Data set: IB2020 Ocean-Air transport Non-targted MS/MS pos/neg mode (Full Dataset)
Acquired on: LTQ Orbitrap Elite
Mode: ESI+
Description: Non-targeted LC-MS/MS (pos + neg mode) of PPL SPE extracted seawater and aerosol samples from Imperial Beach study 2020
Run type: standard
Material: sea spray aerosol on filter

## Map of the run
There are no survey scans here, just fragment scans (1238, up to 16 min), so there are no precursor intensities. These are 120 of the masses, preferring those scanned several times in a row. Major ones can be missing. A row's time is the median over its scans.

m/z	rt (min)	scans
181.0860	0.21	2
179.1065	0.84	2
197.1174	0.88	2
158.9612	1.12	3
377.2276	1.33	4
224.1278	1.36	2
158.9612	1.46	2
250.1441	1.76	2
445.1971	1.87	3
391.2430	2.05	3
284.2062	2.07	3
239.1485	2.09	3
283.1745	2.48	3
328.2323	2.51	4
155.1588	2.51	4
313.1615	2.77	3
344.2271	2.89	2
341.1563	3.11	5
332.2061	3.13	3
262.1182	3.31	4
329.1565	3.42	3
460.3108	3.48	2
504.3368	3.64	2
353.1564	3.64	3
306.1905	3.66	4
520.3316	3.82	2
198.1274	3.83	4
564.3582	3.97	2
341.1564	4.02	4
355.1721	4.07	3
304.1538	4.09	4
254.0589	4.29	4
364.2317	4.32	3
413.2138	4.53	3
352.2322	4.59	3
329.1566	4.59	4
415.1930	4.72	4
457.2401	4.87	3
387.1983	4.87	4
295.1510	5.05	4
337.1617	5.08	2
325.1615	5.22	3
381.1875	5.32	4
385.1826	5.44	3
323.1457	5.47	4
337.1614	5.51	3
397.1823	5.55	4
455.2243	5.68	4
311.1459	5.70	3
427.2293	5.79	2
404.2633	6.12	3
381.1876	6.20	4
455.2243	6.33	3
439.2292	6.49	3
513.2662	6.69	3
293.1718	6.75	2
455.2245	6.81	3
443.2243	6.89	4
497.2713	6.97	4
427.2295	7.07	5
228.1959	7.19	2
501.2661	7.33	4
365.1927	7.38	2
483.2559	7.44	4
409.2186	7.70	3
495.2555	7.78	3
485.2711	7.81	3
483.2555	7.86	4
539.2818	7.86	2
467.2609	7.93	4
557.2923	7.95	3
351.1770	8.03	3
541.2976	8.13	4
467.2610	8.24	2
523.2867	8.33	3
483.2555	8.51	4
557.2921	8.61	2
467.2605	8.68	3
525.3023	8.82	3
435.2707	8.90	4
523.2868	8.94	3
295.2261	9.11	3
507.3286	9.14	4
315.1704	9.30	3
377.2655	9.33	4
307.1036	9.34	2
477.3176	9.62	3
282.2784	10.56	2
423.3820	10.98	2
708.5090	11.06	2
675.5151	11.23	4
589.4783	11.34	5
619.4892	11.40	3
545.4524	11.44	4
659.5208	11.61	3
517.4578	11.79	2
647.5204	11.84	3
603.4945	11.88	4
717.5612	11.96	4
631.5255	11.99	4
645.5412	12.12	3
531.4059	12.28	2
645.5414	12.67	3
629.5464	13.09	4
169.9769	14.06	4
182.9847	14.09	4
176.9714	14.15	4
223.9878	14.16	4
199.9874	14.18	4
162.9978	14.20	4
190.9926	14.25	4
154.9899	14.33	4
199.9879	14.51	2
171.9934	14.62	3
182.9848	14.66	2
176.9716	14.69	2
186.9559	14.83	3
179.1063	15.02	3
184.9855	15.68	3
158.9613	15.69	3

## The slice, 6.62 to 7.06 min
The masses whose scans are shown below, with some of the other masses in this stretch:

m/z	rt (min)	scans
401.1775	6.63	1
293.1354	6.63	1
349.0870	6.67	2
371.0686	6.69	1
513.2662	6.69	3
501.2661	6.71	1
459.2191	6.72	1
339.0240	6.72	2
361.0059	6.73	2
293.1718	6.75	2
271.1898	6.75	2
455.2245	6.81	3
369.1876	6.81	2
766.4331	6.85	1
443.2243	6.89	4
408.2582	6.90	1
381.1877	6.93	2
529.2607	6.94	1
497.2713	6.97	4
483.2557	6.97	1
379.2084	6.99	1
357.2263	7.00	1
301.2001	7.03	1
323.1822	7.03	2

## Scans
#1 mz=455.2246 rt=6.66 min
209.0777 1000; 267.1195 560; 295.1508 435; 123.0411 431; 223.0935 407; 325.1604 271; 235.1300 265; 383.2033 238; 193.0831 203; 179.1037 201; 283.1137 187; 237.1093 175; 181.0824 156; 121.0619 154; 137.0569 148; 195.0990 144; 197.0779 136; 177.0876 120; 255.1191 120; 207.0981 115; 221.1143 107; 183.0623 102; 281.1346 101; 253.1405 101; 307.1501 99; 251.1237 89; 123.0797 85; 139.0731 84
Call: Ion C21H36NaO9+, likely [M+Na]+ of C21H36O9; structure open. Estimated probability 0.90.
Peak assignments: m/z 383.2033 C18H32NaO7+ (loss of C3H4O2) | m/z 325.1604 C15H26NaO6+ (loss of C6H10O3) | m/z 307.1501 C15H24NaO5+ (loss of C6H12O4) | m/z 295.1508 C14H24NaO5+ (loss of C7H12O4) | m/z 283.1137 C12H20NaO6+ (loss of C9H16O3) | m/z 281.1346 C13H22NaO5+ (loss of C8H14O4) | m/z 267.1195 C12H20NaO5+ (loss of C9H16O4) | m/z 255.1191 C11H20NaO5+ | m/z 253.1405 C12H22NaO4+ | m/z 251.1237 C12H20NaO4+ | m/z 237.1093 C11H18NaO4+ | m/z 235.1300 C12H20NaO3+ | m/z 223.0935 C10H16NaO4+ | m/z 221.1143 C11H18NaO3+ | m/z 209.0777 C9H14NaO4+ | m/z 207.0981 C10H16NaO3+ | m/z 197.0779 C8H14NaO4+ | m/z 195.0990 C9H16NaO3+ | m/z 193.0831 C9H14NaO3+ | m/z 183.0623 C7H12NaO4+ | m/z 181.0824 C8H14NaO3+ | m/z 179.1037 C9H16NaO2+ | m/z 177.0876 C9H14NaO2+ | m/z 139.0731 C6H12NaO2+ | m/z 137.0569 C6H10NaO2+ | m/z 123.0797 C8H11O+ | m/z 121.0619 C6H10NaO+

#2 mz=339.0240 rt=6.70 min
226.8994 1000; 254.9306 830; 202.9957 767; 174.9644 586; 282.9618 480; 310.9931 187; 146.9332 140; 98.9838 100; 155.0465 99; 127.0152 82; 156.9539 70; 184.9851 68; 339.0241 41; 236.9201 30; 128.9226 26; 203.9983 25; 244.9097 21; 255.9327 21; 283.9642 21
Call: Tentative composition C8H21O6P2S2+. Estimated probability 0.61.
Structure candidates for C8H20O6P2S2 [M+H]+, most likely first: CCOP(=O)(OCC)SSP(=O)(OCC)OCC, p=0.36 | other, p=0.64
Peak assignments: m/z 339.0241 C8H21O6P2S2+ precursor | m/z 310.9931 C6H17O6P2S2+ (loss of C2H4) | m/z 282.9618 C4H13O6P2S2+ (loss of C4H8) | m/z 254.9306 C2H9O6P2S2+ (loss of C6H12) | m/z 226.8994 H5O6P2S2+ (loss of C8H16) | m/z 202.9957 C4H12O3PS2+ (loss of C4H9O3P) | m/z 174.9644 C2H8O3PS2+ (loss of C6H13O3P)

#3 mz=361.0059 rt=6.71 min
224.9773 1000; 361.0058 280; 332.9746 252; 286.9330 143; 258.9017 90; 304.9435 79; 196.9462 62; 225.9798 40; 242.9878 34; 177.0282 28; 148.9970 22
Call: Likely inorganic or metal-containing ion. Estimated probability 0.80.

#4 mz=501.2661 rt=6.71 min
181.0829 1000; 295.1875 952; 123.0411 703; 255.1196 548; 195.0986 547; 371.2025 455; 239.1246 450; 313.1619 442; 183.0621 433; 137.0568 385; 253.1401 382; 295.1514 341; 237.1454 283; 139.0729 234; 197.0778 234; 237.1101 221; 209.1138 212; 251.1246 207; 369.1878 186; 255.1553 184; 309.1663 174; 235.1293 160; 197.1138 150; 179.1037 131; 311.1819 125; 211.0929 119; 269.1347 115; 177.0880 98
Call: Tentative composition C23H42NaO10+. Estimated probability 0.61.
Peak assignments: m/z 371.2025 C17H32NaO7+ (loss of C6H10O3) | m/z 369.1878 C17H30NaO7+ (loss of C6H12O3) | m/z 313.1619 C14H26NaO6+ (loss of C9H16O4) | m/z 311.1819 C15H28NaO5+ (loss of C8H14O5) | m/z 309.1663 C15H26NaO5+ (loss of C8H16O5) | m/z 295.1875 C15H28NaO4+ | m/z 295.1514 C14H24NaO5+ | m/z 269.1347 C12H22NaO5+ | m/z 255.1553 C12H24NaO4+ | m/z 255.1196 C11H20NaO5+ | m/z 253.1401 C12H22NaO4+ | m/z 251.1246 C12H20NaO4+ | m/z 239.1246 C11H20NaO4+ | m/z 237.1454 C12H22NaO3+ | m/z 235.1293 C12H20NaO3+ | m/z 211.0929 C9H16NaO4+ | m/z 209.1138 C10H18NaO3+ | m/z 197.1138 C9H18NaO3+ | m/z 197.0778 C8H14NaO4+ | m/z 195.0986 C9H16NaO3+ | m/z 183.0621 C7H12NaO4+ | m/z 181.0829 C8H14NaO3+ | m/z 179.1037 C9H16NaO2+ | m/z 177.0880 C9H14NaO2+ | m/z 139.0729 C6H12NaO2+ | m/z 137.0568 C6H10NaO2+

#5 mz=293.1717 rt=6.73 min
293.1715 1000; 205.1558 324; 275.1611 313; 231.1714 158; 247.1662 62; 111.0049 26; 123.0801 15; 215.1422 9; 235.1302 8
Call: Ion C15H26NaO4+, likely [M+Na]+ of C15H26O4; structure open. Estimated probability 0.85.
Peak assignments: m/z 293.1715 C15H26NaO4+ precursor | m/z 275.1611 C15H24NaO3+ (loss of H2O) | m/z 247.1662 C14H24NaO2+ (loss of CH2O2) | m/z 231.1714 C14H24NaO+ (loss of CH2O3) | m/z 205.1558 C12H22NaO+ (loss of C3H4O3) | m/z 123.0801 C8H11O+ (loss of C7H15NaO3) | m/z 111.0049 C3H4NaO3+ (loss of C12H22O)

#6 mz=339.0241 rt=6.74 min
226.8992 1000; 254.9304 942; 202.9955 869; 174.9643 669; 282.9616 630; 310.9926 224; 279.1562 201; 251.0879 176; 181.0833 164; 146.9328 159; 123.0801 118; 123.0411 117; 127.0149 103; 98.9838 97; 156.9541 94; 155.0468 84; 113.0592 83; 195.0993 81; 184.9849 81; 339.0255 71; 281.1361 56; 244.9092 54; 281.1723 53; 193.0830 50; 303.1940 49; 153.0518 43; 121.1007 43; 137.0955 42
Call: Tentative composition C8H21O6P2S2+. Estimated probability 0.61.
Structure candidates for C8H20O6P2S2 [M+H]+, most likely first: CCOP(=O)(OCC)SSP(=O)(OCC)OCC, p=0.36 | other, p=0.64
Peak assignments: m/z 339.0255 C8H21O6P2S2+ precursor | m/z 310.9926 C6H17O6P2S2+ (loss of C2H4) | m/z 282.9616 C4H13O6P2S2+ (loss of C4H8) | m/z 254.9304 C2H9O6P2S2+ (loss of C6H12) | m/z 226.8992 H5O6P2S2+ (loss of C8H16) | m/z 202.9955 C4H12O3PS2+ (loss of C4H9O3P) | m/z 174.9643 C2H8O3PS2+ (loss of C6H13O3P) | m/z 123.0801 C8H11O+ | m/z 113.0592 C6H9O2+

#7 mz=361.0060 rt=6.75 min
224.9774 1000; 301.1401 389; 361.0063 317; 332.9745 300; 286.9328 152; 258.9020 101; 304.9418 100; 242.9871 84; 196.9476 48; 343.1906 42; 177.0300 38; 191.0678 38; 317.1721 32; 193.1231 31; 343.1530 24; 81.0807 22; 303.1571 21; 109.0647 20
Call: Likely inorganic or metal-containing ion. Estimated probability 0.80.

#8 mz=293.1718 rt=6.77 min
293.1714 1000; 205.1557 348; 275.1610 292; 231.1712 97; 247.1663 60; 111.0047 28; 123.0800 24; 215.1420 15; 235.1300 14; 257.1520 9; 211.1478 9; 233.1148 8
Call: Ion C15H26NaO4+, likely [M+Na]+ of C15H26O4; structure open. Estimated probability 0.85.
Peak assignments: m/z 293.1714 C15H26NaO4+ precursor | m/z 275.1610 C15H24NaO3+ (loss of H2O) | m/z 247.1663 C14H24NaO2+ (loss of CH2O2) | m/z 235.1300 C12H20NaO3+ (loss of C3H6O) | m/z 231.1712 C14H24NaO+ (loss of CH2O3) | m/z 215.1420 C15H19O+ | m/z 205.1557 C12H22NaO+ (loss of C3H4O3) | m/z 123.0800 C8H11O+ (loss of C7H15NaO3) | m/z 111.0047 C3H4NaO3+ (loss of C12H22O)

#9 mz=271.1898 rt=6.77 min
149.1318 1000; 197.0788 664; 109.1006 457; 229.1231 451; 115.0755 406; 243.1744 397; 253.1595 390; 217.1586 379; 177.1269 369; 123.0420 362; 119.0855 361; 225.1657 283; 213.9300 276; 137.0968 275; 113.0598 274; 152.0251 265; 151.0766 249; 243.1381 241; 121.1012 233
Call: Elutes with scan 5, and together they fit one molecule, C15H26O4, as [M+Na]+ there and [M+H]+ here. The ion is then C15H27O4+.

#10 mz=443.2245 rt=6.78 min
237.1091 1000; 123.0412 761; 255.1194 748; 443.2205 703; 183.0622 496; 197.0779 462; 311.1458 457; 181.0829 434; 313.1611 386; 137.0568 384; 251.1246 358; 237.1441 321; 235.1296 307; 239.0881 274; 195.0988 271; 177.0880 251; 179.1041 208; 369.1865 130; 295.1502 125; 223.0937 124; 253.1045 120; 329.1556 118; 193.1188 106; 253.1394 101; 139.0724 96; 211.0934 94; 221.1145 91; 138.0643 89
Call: Formula candidates: C20H36NaO9+, score 0.11. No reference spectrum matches.

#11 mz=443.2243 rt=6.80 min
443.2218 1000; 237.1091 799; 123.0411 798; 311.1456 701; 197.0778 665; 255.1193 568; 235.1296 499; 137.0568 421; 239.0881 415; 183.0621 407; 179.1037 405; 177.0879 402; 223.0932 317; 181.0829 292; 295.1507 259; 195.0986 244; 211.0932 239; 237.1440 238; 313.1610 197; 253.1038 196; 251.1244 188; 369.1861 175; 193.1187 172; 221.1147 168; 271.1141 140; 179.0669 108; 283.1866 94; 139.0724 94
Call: Tentative composition C20H36NaO9+. This ion alone may not settle the call. Estimated probability 0.78.
Peak assignments: m/z 443.2218 C20H36NaO9+ precursor | m/z 369.1861 C17H30NaO7+ (loss of C3H6O2) | m/z 313.1610 C14H26NaO6+ (loss of C6H10O3) | m/z 311.1456 C14H24NaO6+ (loss of C6H12O3) | m/z 295.1507 C14H24NaO5+ (loss of C6H12O4) | m/z 283.1866 C14H28NaO4+ (loss of C6H8O5) | m/z 271.1141 C11H20NaO6+ (loss of C9H16O3) | m/z 255.1193 C11H20NaO5+ (loss of C9H16O4) | m/z 253.1038 C11H18NaO5+ (loss of C9H18O4) | m/z 251.1244 C12H20NaO4+ (loss of C8H16O5) | m/z 239.0881 C10H16NaO5+ | m/z 237.1091 C11H18NaO4+ | m/z 235.1296 C12H20NaO3+ | m/z 223.0932 C10H16NaO4+ | m/z 221.1147 C11H18NaO3+ | m/z 211.0932 C9H16NaO4+ | m/z 197.0778 C8H14NaO4+ | m/z 195.0986 C9H16NaO3+ | m/z 193.1187 C10H18NaO2+ | m/z 183.0621 C7H12NaO4+ | m/z 181.0829 C8H14NaO3+ | m/z 179.1037 C9H16NaO2+ | m/z 179.0669 C8H12NaO3+ | m/z 177.0879 C9H14NaO2+ | m/z 139.0724 C6H12NaO2+ | m/z 137.0568 C6H10NaO2+

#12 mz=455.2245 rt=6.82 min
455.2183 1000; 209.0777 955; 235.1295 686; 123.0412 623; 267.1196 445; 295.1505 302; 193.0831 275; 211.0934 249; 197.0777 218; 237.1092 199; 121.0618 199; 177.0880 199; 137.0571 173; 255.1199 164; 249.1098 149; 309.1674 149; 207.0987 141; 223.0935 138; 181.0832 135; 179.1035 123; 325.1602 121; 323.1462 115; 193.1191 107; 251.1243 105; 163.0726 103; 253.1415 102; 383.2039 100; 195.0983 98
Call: Mass differences fit C6H10O4 to 309.1674. Formula candidates: C21H36NaO9+, score 0.17. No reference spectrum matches.

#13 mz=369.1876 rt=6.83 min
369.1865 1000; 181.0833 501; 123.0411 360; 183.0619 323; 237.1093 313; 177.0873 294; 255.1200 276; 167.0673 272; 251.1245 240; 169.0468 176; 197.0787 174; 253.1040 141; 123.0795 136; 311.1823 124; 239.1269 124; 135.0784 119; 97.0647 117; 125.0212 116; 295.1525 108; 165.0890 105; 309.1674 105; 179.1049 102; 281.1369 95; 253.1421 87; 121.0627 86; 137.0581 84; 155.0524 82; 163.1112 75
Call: Tentative composition C17H30NaO7+. This ion alone may not settle the call. Estimated probability 0.73.
Peak assignments: m/z 369.1865 C17H30NaO7+ precursor | m/z 311.1823 C15H28NaO5+ (loss of C2H2O2) | m/z 295.1525 C16H23O5+ | m/z 281.1369 C15H21O5+ | m/z 255.1200 C11H20NaO5+ (loss of C6H10O2) | m/z 253.1421 C14H21O4+ | m/z 253.1040 C11H18NaO5+ (loss of C6H12O2) | m/z 251.1245 C12H20NaO4+ (loss of C5H10O3) | m/z 239.1269 C13H19O4+ | m/z 237.1093 C11H18NaO4+ (loss of C6H12O3) | m/z 197.0787 C8H14NaO4+ (loss of C9H16O3) | m/z 183.0619 C7H12NaO4+ (loss of C10H18O3) | m/z 181.0833 C8H14NaO3+ (loss of C9H16O4) | m/z 177.0873 C9H14NaO2+ (loss of C8H16O5) | m/z 169.0468 C6H10NaO4+ | m/z 167.0673 C7H12NaO3+ | m/z 165.0890 C8H14NaO2+ | m/z 163.1112 C11H15O+ | m/z 135.0784 C7H12NaO+ | m/z 125.0212 C4H6NaO3+ | m/z 123.0795 C8H11O+ | m/z 121.0627 C6H10NaO+ | m/z 97.0647 C6H9O+

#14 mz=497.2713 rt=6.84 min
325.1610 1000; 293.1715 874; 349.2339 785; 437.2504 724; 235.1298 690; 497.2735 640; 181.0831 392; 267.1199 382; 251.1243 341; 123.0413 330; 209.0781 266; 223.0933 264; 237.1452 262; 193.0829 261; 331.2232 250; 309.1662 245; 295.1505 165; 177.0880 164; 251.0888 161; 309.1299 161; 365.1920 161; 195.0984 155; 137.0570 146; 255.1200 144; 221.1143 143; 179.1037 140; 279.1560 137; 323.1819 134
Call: Mass differences fit C2H4O2 to 437.2504. Formula candidates: C24H42NaO9+, score 0.28. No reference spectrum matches.

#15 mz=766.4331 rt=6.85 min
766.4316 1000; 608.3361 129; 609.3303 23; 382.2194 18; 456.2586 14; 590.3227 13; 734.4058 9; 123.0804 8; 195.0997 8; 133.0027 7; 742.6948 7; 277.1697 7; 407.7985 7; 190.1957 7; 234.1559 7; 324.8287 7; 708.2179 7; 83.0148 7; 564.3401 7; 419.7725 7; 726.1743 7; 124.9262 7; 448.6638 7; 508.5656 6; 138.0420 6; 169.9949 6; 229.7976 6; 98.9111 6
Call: Ion C38H65NNaO13+, likely [M+Na]+ of C38H65NO13; structure open. Estimated probability 0.89. Likely class: Organooxygen compounds. This ion alone may not settle the call.
Peak assignments: m/z 766.4316 C38H65NNaO13+ precursor | m/z 734.4058 C37H61NNaO12+ (loss of CH4O) | m/z 456.2586 C23H38NO8+ | m/z 382.2194 C18H33NNaO6+ | m/z 123.0804 C8H11O+

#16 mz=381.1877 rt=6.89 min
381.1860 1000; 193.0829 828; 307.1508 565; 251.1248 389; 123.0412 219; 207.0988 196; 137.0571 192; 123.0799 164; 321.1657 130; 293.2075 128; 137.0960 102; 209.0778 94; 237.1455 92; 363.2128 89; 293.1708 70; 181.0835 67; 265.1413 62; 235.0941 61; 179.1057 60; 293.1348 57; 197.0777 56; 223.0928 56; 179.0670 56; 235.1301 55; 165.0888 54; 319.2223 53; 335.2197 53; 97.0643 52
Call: Ion C18H30NaO7+, likely [M+Na]+ of C18H30O7; structure open. Estimated probability 0.80.
Peak assignments: m/z 381.1860 C18H30NaO7+ precursor | m/z 321.1657 C16H26NaO5+ (loss of C2H4O2) | m/z 307.1508 C15H24NaO5+ (loss of C3H6O2) | m/z 293.2075 C16H30NaO3+ (loss of C2O4) | m/z 293.1708 C15H26NaO4+ (loss of C3H4O3) | m/z 293.1348 C14H22NaO5+ (loss of C4H8O2) | m/z 251.1248 C12H20NaO4+ (loss of C6H10O3) | m/z 237.1455 C12H22NaO3+ (loss of C6H8O4) | m/z 235.1301 C12H20NaO3+ (loss of C6H10O4) | m/z 235.0941 C11H16NaO4+ (loss of C7H14O3) | m/z 223.0928 C10H16NaO4+ (loss of C8H14O3) | m/z 209.0778 C9H14NaO4+ (loss of C9H16O3) | m/z 207.0988 C10H16NaO3+ (loss of C8H14O4) | m/z 197.0777 C8H14NaO4+ (loss of C10H16O3) | m/z 193.0829 C9H14NaO3+ (loss of C9H16O4) | m/z 181.0835 C8H14NaO3+ | m/z 179.1057 C11H15O2+ | m/z 179.0670 C8H12NaO3+ | m/z 165.0888 C8H14NaO2+ | m/z 137.0960 C9H13O+ | m/z 137.0571 C6H10NaO2+ | m/z 123.0799 C8H11O+ | m/z 97.0643 C6H9O+

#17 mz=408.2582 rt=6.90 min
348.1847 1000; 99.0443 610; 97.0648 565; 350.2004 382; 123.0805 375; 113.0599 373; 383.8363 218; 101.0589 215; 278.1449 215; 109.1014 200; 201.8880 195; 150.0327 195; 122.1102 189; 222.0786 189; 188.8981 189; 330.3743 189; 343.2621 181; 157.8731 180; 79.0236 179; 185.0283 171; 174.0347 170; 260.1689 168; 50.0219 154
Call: Small ions: 123.0805 C8H11O+, 101.0589 C5H9O2+, 97.0648 C6H9O+. Formula: undetermined. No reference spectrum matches.

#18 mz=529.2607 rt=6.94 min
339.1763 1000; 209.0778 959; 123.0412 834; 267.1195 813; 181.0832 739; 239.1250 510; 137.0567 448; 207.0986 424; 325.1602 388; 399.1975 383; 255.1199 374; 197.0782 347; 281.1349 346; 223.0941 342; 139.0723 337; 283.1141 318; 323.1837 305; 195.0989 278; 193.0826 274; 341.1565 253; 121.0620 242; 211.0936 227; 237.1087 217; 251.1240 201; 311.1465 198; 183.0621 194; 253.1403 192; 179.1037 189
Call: Formula candidates: C24H42NaO11+, score 0.44. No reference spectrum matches.

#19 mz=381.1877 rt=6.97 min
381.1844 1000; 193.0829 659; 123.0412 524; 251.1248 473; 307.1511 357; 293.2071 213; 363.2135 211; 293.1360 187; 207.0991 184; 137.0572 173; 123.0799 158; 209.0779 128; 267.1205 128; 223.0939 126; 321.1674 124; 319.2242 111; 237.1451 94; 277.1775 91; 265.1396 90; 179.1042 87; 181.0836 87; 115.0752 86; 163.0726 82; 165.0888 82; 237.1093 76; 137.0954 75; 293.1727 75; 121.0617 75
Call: Mass differences fit C2H4O2 to 321.1674. Small ions: 137.0954 C9H13O+, 123.0799 C8H11O+, 115.0752 C6H11O2+. Formula candidates: C18H30NaO7+, score 0.20. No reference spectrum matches.

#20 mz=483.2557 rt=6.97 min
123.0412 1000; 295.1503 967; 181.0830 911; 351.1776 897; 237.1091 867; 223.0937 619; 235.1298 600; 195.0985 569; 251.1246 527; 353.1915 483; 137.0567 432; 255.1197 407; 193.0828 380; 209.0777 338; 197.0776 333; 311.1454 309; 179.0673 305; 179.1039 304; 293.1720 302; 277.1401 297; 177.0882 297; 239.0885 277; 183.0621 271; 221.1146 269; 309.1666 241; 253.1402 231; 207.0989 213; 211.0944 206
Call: Formula candidates: C23H40NaO9+, score 0.22. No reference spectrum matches.

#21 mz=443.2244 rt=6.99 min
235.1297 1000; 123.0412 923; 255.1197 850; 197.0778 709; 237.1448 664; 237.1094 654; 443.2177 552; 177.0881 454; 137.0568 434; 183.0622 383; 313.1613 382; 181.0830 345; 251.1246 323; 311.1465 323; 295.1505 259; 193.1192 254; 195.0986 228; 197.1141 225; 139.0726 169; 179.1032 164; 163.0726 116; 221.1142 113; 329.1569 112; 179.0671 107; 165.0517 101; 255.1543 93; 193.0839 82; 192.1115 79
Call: Formula candidates: C20H36NaO9+, score 0.31. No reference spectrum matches.

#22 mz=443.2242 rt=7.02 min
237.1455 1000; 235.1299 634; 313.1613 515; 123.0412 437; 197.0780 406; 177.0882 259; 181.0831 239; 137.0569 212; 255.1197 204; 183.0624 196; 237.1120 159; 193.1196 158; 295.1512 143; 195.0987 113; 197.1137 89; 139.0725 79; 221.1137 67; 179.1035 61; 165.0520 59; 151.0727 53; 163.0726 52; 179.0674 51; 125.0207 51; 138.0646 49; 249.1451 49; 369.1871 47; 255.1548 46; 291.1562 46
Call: Ion C20H36NaO9+, likely [M+Na]+ of C20H36O9; structure open. Estimated probability 0.78.
Peak assignments: m/z 369.1871 C17H30NaO7+ (loss of C3H6O2) | m/z 313.1613 C14H26NaO6+ (loss of C6H10O3) | m/z 295.1512 C14H24NaO5+ (loss of C6H12O4) | m/z 291.1562 C15H24NaO4+ (loss of C5H12O5) | m/z 255.1548 C12H24NaO4+ (loss of C8H12O5) | m/z 255.1197 C11H20NaO5+ (loss of C9H16O4) | m/z 249.1451 C13H22NaO3+ (loss of C7H14O6) | m/z 237.1455 C12H22NaO3+ | m/z 237.1120 C13H17O4+ | m/z 235.1299 C12H20NaO3+ | m/z 221.1137 C11H18NaO3+ | m/z 197.1137 C9H18NaO3+ | m/z 197.0780 C8H14NaO4+ | m/z 195.0987 C9H16NaO3+ | m/z 193.1196 C10H18NaO2+ | m/z 183.0624 C7H12NaO4+ | m/z 181.0831 C8H14NaO3+ | m/z 179.1035 C9H16NaO2+ | m/z 179.0674 C8H12NaO3+ | m/z 177.0882 C9H14NaO2+ | m/z 165.0520 C7H10NaO3+ | m/z 163.0726 C8H12NaO2+ | m/z 151.0727 C7H12NaO2+ | m/z 139.0725 C6H12NaO2+ | m/z 137.0569 C6H10NaO2+ | m/z 125.0207 C4H6NaO3+

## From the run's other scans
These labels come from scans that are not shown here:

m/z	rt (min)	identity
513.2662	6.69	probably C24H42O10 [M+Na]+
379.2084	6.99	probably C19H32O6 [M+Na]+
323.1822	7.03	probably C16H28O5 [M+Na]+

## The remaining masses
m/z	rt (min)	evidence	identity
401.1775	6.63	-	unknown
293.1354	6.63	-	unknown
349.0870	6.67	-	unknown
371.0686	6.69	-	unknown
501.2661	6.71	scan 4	tentatively C23H42NaO10+
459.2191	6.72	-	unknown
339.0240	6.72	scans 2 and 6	tentatively C8H21O6P2S2+
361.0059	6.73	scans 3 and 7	probably an inorganic or metal-containing ion
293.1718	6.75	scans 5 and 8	probably C15H26O4 [M+Na]+
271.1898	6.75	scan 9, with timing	probably [M+H]+ of the molecule that gives 293.1718 (C15H26O4)
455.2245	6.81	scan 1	probably C21H36O9 [M+Na]+
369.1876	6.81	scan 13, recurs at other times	tentatively C17H30NaO7+ (perhaps background, or a peak's tail)
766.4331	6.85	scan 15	probably C38H65NO13 [M+Na]+
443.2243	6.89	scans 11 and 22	probably C20H36O9 [M+Na]+
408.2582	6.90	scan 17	unknown
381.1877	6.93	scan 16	probably C18H30O7 [M+Na]+
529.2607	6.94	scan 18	unknown
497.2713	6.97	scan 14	unknown
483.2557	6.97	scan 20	unknown
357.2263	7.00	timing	probably [M+H]+ of the molecule that gives 379.2084 (C19H32O6)
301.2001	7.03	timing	probably [M+H]+ of the molecule that gives 323.1822 (C16H28O5)

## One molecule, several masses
- At 6.75 min, 2 masses probably come from one molecule, C15H26O4: 293.1718 [M+Na]+ and 271.1898 [M+H]+.
- At 6.99 min, 2 masses probably come from one molecule, C19H32O6: 379.2084 [M+Na]+ and 357.2263 [M+H]+.
- At 7.03 min, 2 masses probably come from one molecule, C16H28O5: 323.1822 [M+Na]+ and 301.2001 [M+H]+.